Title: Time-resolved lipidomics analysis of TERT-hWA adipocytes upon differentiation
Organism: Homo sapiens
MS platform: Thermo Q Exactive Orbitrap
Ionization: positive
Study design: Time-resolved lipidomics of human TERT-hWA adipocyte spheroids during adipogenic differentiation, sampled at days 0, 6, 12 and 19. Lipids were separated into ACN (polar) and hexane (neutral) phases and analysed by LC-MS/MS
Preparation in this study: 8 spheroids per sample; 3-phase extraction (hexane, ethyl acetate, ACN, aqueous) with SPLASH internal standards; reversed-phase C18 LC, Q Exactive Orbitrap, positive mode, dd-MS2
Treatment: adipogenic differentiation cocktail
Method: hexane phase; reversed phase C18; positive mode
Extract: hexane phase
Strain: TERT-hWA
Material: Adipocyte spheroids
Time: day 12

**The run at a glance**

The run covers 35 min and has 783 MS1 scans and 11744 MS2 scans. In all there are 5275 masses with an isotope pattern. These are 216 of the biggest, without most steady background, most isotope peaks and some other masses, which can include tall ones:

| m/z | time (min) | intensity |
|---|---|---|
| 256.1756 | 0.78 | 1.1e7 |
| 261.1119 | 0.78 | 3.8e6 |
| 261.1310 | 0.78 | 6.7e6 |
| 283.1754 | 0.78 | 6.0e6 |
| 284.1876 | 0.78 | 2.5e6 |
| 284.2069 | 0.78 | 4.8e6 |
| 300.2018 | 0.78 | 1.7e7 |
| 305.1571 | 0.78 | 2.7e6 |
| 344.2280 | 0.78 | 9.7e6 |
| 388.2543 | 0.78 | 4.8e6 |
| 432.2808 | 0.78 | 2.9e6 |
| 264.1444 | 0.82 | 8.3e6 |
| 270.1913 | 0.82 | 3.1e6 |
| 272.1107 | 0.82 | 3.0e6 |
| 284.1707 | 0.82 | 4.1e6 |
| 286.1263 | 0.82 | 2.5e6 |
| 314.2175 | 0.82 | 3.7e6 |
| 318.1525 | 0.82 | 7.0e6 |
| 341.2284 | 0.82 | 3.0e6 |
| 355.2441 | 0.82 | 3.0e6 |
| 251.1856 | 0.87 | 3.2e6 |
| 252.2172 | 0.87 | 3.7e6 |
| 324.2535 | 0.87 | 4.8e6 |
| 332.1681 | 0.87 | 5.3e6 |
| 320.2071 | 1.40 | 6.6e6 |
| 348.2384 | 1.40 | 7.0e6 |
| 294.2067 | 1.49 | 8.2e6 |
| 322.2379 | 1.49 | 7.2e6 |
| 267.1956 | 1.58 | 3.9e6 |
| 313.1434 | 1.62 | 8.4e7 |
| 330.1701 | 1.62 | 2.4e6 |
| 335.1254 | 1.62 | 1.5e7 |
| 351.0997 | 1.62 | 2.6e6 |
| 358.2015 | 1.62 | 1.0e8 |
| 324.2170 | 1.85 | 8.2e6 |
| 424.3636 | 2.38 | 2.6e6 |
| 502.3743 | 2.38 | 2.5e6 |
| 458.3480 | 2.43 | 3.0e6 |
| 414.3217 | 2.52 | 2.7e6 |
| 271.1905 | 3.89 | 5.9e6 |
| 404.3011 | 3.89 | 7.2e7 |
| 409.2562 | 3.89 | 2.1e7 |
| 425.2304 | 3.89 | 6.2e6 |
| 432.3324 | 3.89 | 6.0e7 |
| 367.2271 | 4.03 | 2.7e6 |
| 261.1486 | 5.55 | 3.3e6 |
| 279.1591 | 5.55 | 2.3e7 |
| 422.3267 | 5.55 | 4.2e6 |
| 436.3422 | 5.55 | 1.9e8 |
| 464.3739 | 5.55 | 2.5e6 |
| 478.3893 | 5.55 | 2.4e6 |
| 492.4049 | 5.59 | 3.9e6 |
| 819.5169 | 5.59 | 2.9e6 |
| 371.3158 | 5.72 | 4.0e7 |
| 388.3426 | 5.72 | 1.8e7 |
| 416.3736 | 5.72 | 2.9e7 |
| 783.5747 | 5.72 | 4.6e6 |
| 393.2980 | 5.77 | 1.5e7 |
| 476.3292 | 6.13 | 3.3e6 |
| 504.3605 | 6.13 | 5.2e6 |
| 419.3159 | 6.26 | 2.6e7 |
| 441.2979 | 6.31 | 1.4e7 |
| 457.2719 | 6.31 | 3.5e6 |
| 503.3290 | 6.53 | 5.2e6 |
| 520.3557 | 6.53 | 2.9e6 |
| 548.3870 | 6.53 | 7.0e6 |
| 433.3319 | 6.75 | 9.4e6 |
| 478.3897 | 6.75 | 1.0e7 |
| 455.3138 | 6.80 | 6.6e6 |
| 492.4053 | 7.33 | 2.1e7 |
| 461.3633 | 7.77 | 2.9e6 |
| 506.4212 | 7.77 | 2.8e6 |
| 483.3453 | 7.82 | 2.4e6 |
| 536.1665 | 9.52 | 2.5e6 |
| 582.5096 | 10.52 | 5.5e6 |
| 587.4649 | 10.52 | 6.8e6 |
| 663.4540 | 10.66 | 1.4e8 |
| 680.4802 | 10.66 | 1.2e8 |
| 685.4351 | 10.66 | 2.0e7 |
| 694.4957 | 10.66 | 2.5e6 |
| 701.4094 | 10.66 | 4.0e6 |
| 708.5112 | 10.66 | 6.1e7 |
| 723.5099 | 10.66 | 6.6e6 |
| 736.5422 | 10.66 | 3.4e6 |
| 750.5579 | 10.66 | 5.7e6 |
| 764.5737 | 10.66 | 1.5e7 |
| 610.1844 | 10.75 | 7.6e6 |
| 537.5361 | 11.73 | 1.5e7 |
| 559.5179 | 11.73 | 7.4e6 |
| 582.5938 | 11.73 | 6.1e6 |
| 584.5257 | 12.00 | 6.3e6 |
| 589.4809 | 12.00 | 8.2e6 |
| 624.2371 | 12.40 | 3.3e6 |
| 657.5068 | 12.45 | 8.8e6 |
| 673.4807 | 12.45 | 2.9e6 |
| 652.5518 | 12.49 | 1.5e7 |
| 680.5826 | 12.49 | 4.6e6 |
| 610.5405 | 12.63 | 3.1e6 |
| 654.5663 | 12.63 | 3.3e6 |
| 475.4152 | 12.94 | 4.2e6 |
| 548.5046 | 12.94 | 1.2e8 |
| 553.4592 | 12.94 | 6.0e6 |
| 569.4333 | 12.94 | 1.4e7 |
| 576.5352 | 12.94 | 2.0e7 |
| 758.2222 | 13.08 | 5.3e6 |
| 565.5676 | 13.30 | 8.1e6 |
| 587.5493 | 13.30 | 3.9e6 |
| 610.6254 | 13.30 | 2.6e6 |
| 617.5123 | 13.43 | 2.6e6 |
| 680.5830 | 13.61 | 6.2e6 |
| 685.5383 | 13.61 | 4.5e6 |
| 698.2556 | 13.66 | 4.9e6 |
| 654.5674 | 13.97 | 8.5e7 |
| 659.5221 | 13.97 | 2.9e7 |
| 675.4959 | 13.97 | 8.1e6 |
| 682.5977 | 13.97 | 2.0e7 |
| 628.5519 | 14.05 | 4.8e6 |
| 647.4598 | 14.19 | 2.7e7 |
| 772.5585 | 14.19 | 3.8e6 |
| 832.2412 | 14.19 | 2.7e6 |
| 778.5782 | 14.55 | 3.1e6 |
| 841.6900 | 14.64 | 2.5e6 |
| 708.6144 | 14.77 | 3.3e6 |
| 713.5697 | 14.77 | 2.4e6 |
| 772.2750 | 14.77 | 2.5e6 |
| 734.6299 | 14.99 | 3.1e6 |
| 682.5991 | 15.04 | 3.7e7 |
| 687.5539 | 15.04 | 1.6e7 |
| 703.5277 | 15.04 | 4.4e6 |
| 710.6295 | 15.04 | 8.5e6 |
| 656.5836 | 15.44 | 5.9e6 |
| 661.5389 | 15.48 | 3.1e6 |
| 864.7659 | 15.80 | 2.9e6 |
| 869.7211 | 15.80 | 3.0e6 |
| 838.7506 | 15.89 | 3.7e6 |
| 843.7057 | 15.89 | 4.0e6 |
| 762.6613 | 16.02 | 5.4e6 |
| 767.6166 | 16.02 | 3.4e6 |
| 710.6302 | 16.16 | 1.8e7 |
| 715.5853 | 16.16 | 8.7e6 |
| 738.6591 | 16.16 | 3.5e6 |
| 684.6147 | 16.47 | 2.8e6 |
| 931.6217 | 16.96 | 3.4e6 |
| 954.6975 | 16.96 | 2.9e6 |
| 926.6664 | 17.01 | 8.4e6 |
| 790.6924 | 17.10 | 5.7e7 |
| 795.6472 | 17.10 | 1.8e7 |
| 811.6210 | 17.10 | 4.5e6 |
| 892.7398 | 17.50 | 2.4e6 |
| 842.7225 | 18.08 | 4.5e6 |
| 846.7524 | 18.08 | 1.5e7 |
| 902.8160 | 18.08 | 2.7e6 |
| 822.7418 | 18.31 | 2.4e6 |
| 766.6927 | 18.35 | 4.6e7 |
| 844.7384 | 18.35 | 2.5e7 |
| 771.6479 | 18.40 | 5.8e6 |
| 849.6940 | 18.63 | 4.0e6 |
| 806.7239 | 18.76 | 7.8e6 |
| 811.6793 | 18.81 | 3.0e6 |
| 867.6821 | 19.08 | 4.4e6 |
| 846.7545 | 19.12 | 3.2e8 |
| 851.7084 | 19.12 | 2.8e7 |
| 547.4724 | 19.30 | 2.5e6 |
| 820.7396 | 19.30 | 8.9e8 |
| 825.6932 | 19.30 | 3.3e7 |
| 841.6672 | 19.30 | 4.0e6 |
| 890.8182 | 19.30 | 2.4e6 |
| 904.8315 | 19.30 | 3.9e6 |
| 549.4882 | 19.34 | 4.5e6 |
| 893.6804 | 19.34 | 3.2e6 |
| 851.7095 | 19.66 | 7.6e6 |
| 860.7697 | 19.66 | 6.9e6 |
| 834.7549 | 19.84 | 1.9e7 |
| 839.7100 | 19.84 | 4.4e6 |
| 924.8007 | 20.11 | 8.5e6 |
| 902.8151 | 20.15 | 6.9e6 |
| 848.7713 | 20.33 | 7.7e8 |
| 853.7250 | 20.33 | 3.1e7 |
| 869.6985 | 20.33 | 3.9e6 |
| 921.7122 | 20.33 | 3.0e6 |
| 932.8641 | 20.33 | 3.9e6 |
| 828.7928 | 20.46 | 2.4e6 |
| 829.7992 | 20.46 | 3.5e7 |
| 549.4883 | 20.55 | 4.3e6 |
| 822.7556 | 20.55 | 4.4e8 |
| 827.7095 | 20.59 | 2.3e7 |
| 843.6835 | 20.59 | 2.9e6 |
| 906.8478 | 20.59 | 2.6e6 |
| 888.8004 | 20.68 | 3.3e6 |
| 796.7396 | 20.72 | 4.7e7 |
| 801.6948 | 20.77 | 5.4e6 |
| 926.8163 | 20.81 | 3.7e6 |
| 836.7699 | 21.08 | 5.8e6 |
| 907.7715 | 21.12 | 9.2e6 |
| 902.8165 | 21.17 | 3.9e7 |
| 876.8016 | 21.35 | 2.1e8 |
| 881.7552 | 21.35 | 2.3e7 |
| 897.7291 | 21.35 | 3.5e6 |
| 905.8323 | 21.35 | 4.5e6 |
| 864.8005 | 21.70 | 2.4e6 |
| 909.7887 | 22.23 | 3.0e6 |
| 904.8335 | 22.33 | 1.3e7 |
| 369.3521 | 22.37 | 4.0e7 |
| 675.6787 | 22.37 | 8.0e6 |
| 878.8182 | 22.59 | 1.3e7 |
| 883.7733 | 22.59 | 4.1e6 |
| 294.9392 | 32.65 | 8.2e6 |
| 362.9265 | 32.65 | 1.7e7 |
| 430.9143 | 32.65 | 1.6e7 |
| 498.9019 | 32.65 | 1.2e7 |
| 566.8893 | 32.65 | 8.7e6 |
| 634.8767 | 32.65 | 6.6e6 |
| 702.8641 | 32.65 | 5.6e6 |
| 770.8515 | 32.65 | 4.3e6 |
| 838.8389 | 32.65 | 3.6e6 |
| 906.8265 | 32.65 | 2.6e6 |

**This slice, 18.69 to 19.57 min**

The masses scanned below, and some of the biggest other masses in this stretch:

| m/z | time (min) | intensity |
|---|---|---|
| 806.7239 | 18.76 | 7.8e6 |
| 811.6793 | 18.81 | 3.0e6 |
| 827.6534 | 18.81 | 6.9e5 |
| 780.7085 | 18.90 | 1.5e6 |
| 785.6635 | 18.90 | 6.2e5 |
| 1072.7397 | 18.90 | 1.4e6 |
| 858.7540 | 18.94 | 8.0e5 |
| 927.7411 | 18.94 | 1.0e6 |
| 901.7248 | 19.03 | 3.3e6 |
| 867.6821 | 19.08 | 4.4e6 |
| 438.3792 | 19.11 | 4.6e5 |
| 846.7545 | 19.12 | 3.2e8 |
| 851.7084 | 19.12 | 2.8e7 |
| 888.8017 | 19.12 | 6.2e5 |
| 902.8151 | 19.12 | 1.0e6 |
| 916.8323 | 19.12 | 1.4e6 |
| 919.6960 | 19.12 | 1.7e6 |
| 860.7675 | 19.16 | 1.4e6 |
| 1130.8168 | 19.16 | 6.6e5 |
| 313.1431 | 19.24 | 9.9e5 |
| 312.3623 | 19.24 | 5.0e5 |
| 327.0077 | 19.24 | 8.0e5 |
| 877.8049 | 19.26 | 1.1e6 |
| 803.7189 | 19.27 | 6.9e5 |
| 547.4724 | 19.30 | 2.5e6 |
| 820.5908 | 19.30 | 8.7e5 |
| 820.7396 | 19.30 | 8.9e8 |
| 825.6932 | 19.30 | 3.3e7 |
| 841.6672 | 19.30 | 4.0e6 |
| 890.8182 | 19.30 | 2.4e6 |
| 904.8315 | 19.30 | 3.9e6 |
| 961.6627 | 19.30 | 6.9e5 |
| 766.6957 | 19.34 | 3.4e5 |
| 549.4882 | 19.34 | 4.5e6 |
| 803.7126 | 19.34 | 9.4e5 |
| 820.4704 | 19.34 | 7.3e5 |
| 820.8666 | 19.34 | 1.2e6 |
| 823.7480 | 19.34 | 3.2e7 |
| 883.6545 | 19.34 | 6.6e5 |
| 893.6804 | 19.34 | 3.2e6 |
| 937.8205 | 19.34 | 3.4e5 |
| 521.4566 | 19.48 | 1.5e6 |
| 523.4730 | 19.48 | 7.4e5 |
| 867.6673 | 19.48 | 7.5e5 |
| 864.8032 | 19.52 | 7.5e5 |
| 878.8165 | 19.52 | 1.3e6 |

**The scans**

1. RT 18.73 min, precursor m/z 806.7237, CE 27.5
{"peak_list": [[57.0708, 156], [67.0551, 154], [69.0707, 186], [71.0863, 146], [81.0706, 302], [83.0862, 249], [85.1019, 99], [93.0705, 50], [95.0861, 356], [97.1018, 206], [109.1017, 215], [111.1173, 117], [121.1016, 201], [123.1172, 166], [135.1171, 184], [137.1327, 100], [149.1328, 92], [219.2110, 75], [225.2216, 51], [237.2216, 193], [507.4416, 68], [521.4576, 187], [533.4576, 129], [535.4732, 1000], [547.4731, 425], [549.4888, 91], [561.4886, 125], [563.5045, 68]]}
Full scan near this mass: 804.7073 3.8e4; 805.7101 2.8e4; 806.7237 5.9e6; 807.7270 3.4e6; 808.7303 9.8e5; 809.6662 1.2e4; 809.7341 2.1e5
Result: triacylglycerol; TG 47:2; C50H92O6; [M+NH4]+. Sum composition; the individual chains are not resolved.
Peaks:
  563.5045: C36H67O4+
  561.4886: C36H65O4+
  549.4888: C35H65O4+
  547.4731: C35H63O4+
  535.4732: C34H63O4+
  533.4576: C34H61O4+
  521.4576: C33H61O4+
  507.4416: C32H59O4+
  237.2216: C16H29O+
  225.2216: C15H29O+
  219.2110: C16H27+
  149.1328: C11H17+
  137.1327: C10H17+
  135.1171: C10H15+
  123.1172: C9H15+
  121.1016: C9H13+
  111.1173: C8H15+
  109.1017: C8H13+
  97.1018: C7H13+
  95.0861: C7H11+
  93.0705: C7H9+
  85.1019: C6H13+
  83.0862: C6H11+
  81.0706: C6H9+
  71.0863: C5H11+
  69.0707: C5H9+
  67.0551: C5H7+
  57.0708: C4H9+

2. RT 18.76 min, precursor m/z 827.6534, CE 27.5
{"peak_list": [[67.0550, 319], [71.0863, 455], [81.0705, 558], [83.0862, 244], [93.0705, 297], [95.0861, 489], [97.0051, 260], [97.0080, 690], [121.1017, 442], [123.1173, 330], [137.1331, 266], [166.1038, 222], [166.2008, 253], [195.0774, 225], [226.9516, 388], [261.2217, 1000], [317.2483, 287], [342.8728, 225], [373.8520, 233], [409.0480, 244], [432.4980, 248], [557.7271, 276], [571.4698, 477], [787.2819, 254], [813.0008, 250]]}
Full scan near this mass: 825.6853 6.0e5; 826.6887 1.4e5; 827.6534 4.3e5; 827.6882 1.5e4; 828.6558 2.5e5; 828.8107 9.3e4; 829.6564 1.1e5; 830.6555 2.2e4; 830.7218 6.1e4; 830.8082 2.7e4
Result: Appears at about the same time as scan 1, and together they fit one molecule, C50H92O6, as [M+NH4]+ there and [M+K]+ here. The ion is then C50H92KO6+.
Peaks:
  317.2483: C21H33O2+
  261.2217: C18H29O+
  137.1331: C10H17+
  123.1173: C9H15+
  121.1017: C9H13+
  97.0051: C3H6KO+
  95.0861: C7H11+
  93.0705: C7H9+
  83.0862: C6H11+
  81.0705: C6H9+
  71.0863: C5H11+
  67.0550: C5H7+

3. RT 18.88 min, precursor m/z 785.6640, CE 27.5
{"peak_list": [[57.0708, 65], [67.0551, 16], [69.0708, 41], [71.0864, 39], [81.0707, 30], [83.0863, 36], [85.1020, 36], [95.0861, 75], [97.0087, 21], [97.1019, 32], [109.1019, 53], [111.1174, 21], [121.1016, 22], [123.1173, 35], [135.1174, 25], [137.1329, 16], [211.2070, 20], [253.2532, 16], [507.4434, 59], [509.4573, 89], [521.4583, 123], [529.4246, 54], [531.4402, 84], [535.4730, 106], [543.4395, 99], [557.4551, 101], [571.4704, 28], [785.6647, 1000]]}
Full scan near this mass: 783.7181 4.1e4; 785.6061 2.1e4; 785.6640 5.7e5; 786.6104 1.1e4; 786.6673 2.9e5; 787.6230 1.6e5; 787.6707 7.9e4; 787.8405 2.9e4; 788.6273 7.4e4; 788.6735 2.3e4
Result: Likely formula C48H90O6 ([M+Na]+, ion C48H90NaO6+). (p = 0.98). Likely class: Glycerolipids.
Peaks:
  785.6647: precursor
  571.4704: C35H64NaO4+
  557.4551: C34H62NaO4+
  543.4395: C33H60NaO4+
  531.4402: C32H60NaO4+
  529.4246: C32H58NaO4+
  507.4434: C32H59O4+
  253.2532: C17H33O+
  211.2070: C14H27O+
  137.1329: C10H17+
  135.1174: C10H15+
  123.1173: C9H15+
  121.1016: C9H13+
  111.1174: C8H15+
  109.1019: C8H13+
  97.1019: C7H13+
  95.0861: C7H11+
  85.1020: C6H13+
  83.0863: C6H11+
  81.0707: C6H9+
  71.0864: C5H11+
  69.0708: C5H9+
  67.0551: C5H7+
  57.0708: C4H9+

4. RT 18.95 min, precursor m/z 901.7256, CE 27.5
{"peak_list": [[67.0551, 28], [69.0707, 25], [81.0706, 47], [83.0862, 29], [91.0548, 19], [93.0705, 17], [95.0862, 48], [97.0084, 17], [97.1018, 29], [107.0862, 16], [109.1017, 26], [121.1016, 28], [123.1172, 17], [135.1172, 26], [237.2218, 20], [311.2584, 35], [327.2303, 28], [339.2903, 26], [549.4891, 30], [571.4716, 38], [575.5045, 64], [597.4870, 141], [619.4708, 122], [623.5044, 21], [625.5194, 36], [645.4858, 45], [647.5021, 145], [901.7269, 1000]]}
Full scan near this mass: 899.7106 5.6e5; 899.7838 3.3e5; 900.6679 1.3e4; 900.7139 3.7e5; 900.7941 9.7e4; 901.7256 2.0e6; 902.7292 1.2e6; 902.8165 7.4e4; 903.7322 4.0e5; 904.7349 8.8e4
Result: Likely formula C57H98O6 ([M+Na]+, ion C57H98NaO6+). (p = 0.92). Likely class: Glycerolipids.
Peaks:
  901.7269: precursor
  647.5021: C41H68NaO4+
  645.4858: C41H66NaO4+
  619.4708: C39H64NaO4+
  597.4870: C37H66NaO4+
  571.4716: C35H64NaO4+
  339.2903: C21H39O3+
  327.2303: C20H32NaO2+
  237.2218: C16H29O+
  135.1172: C10H15+
  123.1172: C9H15+
  121.1016: C9H13+
  109.1017: C8H13+
  107.0862: C8H11+
  97.1018: C7H13+
  95.0862: C7H11+
  93.0705: C7H9+
  91.0548: C7H7+
  83.0862: C6H11+
  81.0706: C6H9+
  69.0707: C5H9+
  67.0551: C5H7+

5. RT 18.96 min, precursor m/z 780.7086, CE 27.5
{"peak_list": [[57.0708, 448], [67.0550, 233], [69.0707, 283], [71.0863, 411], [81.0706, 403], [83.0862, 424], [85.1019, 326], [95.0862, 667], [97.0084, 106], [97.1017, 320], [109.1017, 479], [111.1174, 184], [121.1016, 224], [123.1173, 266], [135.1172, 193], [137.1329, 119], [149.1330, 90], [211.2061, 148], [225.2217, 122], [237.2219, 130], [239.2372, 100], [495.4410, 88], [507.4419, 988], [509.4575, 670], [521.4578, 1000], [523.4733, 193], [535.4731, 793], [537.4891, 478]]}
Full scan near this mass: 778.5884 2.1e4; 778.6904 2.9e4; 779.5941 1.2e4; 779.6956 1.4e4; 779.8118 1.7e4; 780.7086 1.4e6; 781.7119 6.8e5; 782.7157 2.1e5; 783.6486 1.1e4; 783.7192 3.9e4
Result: Elutes with scan 3, and the two masses fit one molecule, C48H90O6, as [M+Na]+ there and [M+NH4]+ here. Lipid: TG 45:1 (C48H90O6, [M+NH4]+).
Peaks:
  537.4891: C34H65O4+
  535.4731: C34H63O4+
  523.4733: C33H63O4+
  521.4578: C33H61O4+
  509.4575: C32H61O4+
  507.4419: C32H59O4+
  495.4410: C31H59O4+
  239.2372: C16H31O+
  237.2219: C16H29O+
  225.2217: C15H29O+
  211.2061: C14H27O+
  149.1330: C11H17+
  137.1329: C10H17+
  135.1172: C10H15+
  123.1173: C9H15+
  121.1016: C9H13+
  111.1174: C8H15+
  109.1017: C8H13+
  97.1017: C7H13+
  95.0862: C7H11+
  85.1019: C6H13+
  83.0862: C6H11+
  81.0706: C6H9+
  71.0863: C5H11+
  69.0707: C5H9+
  67.0550: C5H7+
  57.0708: C4H9+

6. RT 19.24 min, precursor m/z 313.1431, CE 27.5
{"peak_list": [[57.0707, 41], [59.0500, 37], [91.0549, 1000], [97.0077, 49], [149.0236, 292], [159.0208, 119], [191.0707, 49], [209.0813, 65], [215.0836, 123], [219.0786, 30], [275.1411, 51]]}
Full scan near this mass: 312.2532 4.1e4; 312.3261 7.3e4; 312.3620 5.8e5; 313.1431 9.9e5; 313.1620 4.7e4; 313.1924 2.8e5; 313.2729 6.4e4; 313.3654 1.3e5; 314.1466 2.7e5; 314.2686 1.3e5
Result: [M+H]+ of C19H20O4; probably Benzyl butyl phthalate, CCCCOC(=O)c1ccccc1C(=O)OCc1ccccc1 or a near isomer. (p = 0.83). Likely class: Benzene and substituted derivatives.
Peaks:
  209.0813: C11H13O4+ (loss of C8H8)
  191.0707: C11H11O3+ (loss of C8H10O)
  149.0236: C8H5O3+ (loss of C11H16O)
  91.0549: C7H7+
  57.0707: C4H9+

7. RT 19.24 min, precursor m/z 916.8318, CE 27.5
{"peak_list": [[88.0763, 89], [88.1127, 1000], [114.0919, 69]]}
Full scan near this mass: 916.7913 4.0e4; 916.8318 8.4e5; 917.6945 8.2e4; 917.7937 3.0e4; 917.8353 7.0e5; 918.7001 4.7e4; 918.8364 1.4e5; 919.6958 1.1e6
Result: Best ion formula, uncertain: C58H110NO6+. (p = 0.64)

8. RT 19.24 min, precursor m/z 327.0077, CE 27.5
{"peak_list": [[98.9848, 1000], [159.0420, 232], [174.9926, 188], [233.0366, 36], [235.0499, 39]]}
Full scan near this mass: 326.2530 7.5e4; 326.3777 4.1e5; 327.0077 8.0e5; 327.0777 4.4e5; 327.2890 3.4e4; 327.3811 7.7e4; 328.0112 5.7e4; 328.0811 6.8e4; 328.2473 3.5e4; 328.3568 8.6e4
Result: Best ion formula, uncertain: C9H19Cl3O4P+.

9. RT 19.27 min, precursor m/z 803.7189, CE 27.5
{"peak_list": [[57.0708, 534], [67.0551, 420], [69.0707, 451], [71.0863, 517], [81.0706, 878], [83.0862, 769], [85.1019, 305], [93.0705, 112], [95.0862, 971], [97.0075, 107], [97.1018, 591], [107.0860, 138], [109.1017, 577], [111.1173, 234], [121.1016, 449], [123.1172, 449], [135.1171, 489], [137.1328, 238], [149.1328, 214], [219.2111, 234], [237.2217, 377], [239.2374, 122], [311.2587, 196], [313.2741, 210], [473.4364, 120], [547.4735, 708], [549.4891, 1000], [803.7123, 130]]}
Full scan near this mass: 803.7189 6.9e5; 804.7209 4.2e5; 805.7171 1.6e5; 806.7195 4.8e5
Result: Small ions: 149.1328 C11H17+, 137.1328 C10H17+, 135.1171 C10H15+, 123.1172 C9H15+, 121.1016 C9H13+, 111.1173 C8H15+, 109.1017 C8H13+, 107.0860 C8H11+, 97.1018 C7H13+, 95.0862 C7H11+, 93.0705 C7H9+, 85.1019 C6H13+, 83.0862 C6H11+, 81.0706 C6H9+, 71.0863 C5H11+, 69.0707 C5H9+, 67.0551 C5H7+, 57.0708 C4H9+. No confident formula. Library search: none.

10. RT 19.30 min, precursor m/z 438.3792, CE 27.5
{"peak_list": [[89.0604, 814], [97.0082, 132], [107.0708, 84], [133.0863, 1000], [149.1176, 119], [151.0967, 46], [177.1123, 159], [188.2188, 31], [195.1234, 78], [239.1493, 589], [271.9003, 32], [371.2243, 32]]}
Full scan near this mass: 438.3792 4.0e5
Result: Likely formula C23H48O6 ([M+NH4]+, ion C23H52NO6+). (p = 0.88). Likely class: Organooxygen compounds.
Ranked candidates for C23H48O6 [M+NH4]+:
  0.13 2-[2-[2-[2-(2-tridecoxyethoxy)ethoxy]ethoxy]ethoxy]ethanol, CCCCCCCCCCCCCOCCOCCOCCOCCOCCO
  0.08 CCCCCCCCCCCC(C)OCCOCCOCCOCCOCCO (in silico)
  0.03 CCCCCCCC(CCCCC)OCCOCCOCCOCCOCCO
  0.76 none of these
Peaks:
  239.1493: C10H23O6+ (loss of C13H29N)
  195.1234: C8H19O5+
  151.0967: C6H15O4+
  149.1176: C7H17O3+
  107.0708: C4H11O3+

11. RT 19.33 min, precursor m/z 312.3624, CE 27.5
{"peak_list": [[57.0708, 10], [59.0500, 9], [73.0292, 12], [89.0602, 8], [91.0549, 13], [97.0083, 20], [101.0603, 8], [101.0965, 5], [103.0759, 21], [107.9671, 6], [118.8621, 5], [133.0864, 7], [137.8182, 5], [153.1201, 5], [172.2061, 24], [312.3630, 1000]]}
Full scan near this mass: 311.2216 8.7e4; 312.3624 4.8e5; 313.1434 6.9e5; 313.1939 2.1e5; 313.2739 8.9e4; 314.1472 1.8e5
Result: Best ion formula, uncertain: C21H46N+. A better scan would help confirm this.

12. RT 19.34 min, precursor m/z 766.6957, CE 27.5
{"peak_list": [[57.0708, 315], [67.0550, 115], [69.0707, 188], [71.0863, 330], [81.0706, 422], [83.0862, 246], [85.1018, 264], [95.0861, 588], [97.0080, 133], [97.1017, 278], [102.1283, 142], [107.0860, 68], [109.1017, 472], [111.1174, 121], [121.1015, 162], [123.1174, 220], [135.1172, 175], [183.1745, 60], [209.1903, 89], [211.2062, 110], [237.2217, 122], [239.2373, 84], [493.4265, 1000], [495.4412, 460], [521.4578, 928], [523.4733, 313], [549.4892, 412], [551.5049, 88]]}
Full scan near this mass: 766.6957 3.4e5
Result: Best ion formula, uncertain: C47H92NO6+. A better scan would help confirm this. (p = 0.75).
Peaks:
  551.5049: C35H67O4+
  549.4892: C35H65O4+
  523.4733: C33H63O4+
  521.4578: C33H61O4+
  495.4412: C31H59O4+
  493.4265: C31H57O4+
  239.2373: C16H31O+
  237.2217: C16H29O+
  211.2062: C14H27O+
  209.1903: C14H25O+
  183.1745: C12H23O+
  135.1172: C10H15+
  123.1174: C9H15+
  121.1015: C9H13+
  111.1174: C8H15+
  109.1017: C8H13+
  107.0860: C8H11+
  97.1017: C7H13+
  95.0861: C7H11+
  85.1018: C6H13+
  83.0862: C6H11+
  81.0706: C6H9+
  71.0863: C5H11+
  69.0707: C5H9+
  67.0550: C5H7+
  57.0708: C4H9+

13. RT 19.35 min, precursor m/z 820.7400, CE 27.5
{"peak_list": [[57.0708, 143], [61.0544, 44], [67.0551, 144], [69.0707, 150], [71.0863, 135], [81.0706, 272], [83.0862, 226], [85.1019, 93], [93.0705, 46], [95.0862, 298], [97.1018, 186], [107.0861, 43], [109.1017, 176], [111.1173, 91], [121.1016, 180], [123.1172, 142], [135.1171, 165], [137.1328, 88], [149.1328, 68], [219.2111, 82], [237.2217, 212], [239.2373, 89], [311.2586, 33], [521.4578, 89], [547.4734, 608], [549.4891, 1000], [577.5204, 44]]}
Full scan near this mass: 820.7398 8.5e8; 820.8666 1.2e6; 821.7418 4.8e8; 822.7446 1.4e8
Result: [M+NH4]+ of TG 48:2, C51H94O6 (rule-based lipid annotation).
Peaks:
  577.5204: C37H69O4+
  549.4891: C35H65O4+
  547.4734: C35H63O4+
  521.4578: C33H61O4+
  239.2373: C16H31O+
  237.2217: C16H29O+
  219.2111: C16H27+
  149.1328: C11H17+
  137.1328: C10H17+
  135.1171: C10H15+
  123.1172: C9H15+
  121.1016: C9H13+
  111.1173: C8H15+
  109.1017: C8H13+
  107.0861: C8H11+
  97.1018: C7H13+
  95.0862: C7H11+
  93.0705: C7H9+
  85.1019: C6H13+
  83.0862: C6H11+
  81.0706: C6H9+
  71.0863: C5H11+
  69.0707: C5H9+
  67.0551: C5H7+
  57.0708: C4H9+

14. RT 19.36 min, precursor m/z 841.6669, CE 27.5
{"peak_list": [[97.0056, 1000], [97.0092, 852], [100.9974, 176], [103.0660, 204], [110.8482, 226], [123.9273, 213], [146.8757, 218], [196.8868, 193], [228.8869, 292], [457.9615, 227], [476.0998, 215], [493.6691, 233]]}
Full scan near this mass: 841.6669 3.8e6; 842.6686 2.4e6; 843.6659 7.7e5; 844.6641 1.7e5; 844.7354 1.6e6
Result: Elutes with scan 13, and together they fit one molecule, C51H94O6, as [M+NH4]+ there and [M+K]+ here. So this ion is probably C51H94KO6+.

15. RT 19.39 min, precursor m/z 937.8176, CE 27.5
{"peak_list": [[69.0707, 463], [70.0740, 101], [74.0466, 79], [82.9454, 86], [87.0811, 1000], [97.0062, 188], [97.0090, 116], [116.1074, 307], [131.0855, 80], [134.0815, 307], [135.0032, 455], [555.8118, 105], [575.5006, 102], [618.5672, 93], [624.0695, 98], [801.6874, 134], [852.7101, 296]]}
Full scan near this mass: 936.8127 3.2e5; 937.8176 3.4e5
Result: Small ions: 134.0815 C5H12NO3+, 131.0855 C10H11+, 116.1074 C6H14NO+, 87.0811 C5H11O+, 69.0707 C5H9+. No confident formula. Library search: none.

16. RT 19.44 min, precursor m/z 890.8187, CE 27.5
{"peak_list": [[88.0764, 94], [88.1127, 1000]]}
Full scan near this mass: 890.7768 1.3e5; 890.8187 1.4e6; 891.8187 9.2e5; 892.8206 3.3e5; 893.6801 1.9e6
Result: Best ion formula, uncertain: C56H108NO6+. (p = 0.86) Likely class: Glycerolipids.

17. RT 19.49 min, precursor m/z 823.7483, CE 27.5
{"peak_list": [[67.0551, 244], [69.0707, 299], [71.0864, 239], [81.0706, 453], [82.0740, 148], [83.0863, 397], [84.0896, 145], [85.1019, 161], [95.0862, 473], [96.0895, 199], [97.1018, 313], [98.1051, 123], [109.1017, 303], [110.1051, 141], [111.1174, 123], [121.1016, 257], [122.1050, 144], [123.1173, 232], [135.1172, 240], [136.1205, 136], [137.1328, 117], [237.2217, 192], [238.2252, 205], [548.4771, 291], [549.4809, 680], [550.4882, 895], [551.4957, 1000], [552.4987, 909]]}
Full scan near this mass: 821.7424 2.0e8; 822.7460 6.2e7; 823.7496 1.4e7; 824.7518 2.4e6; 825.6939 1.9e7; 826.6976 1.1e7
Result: Small ions: 137.1328 C10H17+, 135.1172 C10H15+, 123.1173 C9H15+, 121.1016 C9H13+, 111.1174 C8H15+, 109.1017 C8H13+, 97.1018 C7H13+, 95.0862 C7H11+, 85.1019 C6H13+, 83.0863 C6H11+, 81.0706 C6H9+, 71.0864 C5H11+, 69.0707 C5H9+, 67.0551 C5H7+. No confident formula. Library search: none. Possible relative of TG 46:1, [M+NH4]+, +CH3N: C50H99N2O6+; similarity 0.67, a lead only.

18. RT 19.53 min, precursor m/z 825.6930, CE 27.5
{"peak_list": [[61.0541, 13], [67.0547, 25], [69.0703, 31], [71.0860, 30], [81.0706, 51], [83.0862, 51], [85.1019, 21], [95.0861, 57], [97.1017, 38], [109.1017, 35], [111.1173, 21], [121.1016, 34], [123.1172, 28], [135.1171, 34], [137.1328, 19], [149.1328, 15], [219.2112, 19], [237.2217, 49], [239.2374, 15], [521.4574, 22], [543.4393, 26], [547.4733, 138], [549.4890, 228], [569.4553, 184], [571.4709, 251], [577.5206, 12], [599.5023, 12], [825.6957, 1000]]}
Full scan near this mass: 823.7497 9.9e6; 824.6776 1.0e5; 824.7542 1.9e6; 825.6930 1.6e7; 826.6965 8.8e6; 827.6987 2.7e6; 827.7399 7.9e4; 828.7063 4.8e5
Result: Appears at about the same time as scan 13, and the two masses fit one molecule, C51H94O6, as [M+NH4]+ there and [M+Na]+ here. So this ion is probably C51H94NaO6+.
Peaks:
  825.6957: precursor
  599.5023: C37H68NaO4+
  571.4709: C35H64NaO4+
  569.4553: C35H62NaO4+
  543.4393: C33H60NaO4+
  239.2374: C16H31O+
  237.2217: C16H29O+
  219.2112: C16H27+
  149.1328: C11H17+
  137.1328: C10H17+
  135.1171: C10H15+
  123.1172: C9H15+
  121.1016: C9H13+
  111.1173: C8H15+
  109.1017: C8H13+
  97.1017: C7H13+
  95.0861: C7H11+
  85.1019: C6H13+
  83.0862: C6H11+
  81.0706: C6H9+
  71.0860: C5H11+
  69.0703: C5H9+
  67.0547: C5H7+

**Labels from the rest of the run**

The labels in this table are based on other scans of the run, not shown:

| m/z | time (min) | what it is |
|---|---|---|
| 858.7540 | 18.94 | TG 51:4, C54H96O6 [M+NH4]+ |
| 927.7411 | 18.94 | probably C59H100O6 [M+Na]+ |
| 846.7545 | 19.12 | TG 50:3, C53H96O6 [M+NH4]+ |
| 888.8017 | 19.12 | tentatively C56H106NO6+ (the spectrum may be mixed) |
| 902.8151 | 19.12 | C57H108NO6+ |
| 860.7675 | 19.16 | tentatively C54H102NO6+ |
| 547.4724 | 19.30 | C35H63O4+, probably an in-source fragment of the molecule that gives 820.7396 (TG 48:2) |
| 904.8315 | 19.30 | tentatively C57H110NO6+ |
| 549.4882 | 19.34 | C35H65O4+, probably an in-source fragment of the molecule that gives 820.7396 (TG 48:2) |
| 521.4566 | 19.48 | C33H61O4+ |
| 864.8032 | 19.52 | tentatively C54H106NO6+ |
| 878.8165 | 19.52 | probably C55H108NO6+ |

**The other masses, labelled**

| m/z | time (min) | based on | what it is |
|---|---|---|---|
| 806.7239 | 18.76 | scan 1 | TG 47:2, C50H92O6 [M+NH4]+ |
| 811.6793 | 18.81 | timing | probably [M+Na]+ of the molecule that gives 806.7239 (TG 47:2) |
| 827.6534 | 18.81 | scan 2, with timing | probably [M+K]+ of the molecule that gives 806.7239 (TG 47:2) |
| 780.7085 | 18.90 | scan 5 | TG 45:1, C48H90O6 [M+NH4]+ |
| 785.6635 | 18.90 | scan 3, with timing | probably [M+Na]+ of the molecule that gives 780.7085 (TG 45:1) |
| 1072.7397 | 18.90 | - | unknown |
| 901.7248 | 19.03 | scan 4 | probably C57H98O6 [M+Na]+ |
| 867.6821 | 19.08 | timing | probably [M+K]+ of the molecule that gives 846.7545 (TG 50:3) |
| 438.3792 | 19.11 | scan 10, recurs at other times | probably C23H48O6 [M+NH4]+ (perhaps background, or a peak's tail) |
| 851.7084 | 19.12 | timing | probably [M+Na]+ of the molecule that gives 846.7545 (TG 50:3) |
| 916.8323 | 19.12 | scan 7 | tentatively C58H110NO6+ |
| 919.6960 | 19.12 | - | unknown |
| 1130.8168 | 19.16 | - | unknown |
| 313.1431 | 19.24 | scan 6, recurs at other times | likely Benzyl butyl phthalate or an isomer, C19H20O4 [M+H]+, usually a lab contaminant (perhaps background, or a peak's tail) |
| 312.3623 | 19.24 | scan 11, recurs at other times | tentatively C21H46N+ (perhaps background, or a peak's tail) |
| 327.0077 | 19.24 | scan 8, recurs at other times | tentatively C9H19Cl3O4P+ (perhaps background, or a peak's tail) |
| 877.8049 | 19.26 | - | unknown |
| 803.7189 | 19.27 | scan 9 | unknown |
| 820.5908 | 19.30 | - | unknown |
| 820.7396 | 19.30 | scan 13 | TG 48:2, C51H94O6 [M+NH4]+ |
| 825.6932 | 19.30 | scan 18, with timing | probably [M+Na]+ of the molecule that gives 820.7396 (TG 48:2) |
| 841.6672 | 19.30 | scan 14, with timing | probably [M+K]+ of the molecule that gives 820.7396 (TG 48:2) |
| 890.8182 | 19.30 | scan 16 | tentatively C56H108NO6+ |
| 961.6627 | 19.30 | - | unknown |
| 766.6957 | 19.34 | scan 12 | tentatively C47H92NO6+ |
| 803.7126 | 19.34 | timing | probably [M+H]+ of the molecule that gives 820.7396 (TG 48:2) |
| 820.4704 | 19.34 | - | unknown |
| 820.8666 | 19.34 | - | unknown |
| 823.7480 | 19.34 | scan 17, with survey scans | probably an isotope peak of 820.7396 |
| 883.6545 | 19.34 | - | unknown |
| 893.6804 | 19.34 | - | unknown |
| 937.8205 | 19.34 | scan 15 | unknown |
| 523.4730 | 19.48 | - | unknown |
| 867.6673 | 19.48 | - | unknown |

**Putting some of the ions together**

- At 18.76 min, 3 masses probably come from one molecule, TG 47:2 (C50H92O6): 806.7239 [M+NH4]+, 811.6793 [M+Na]+ and 827.6534 [M+K]+.
- At 18.90 min, 2 masses probably come from one molecule, TG 45:1 (C48H90O6): 780.7085 [M+NH4]+ and 785.6635 [M+Na]+.
- At 19.12 min, 3 masses probably come from one molecule, TG 50:3 (C53H96O6): 846.7545 [M+NH4]+, 851.7084 [M+Na]+ and 867.6821 [M+K]+.
- At 19.30 min, 6 masses probably come from one molecule, TG 48:2 (C51H94O6): 820.7396 [M+NH4]+, 803.7126 [M+H]+, 825.6932 [M+Na]+, 841.6672 [M+K]+, 547.4724 fragment and 549.4882 fragment.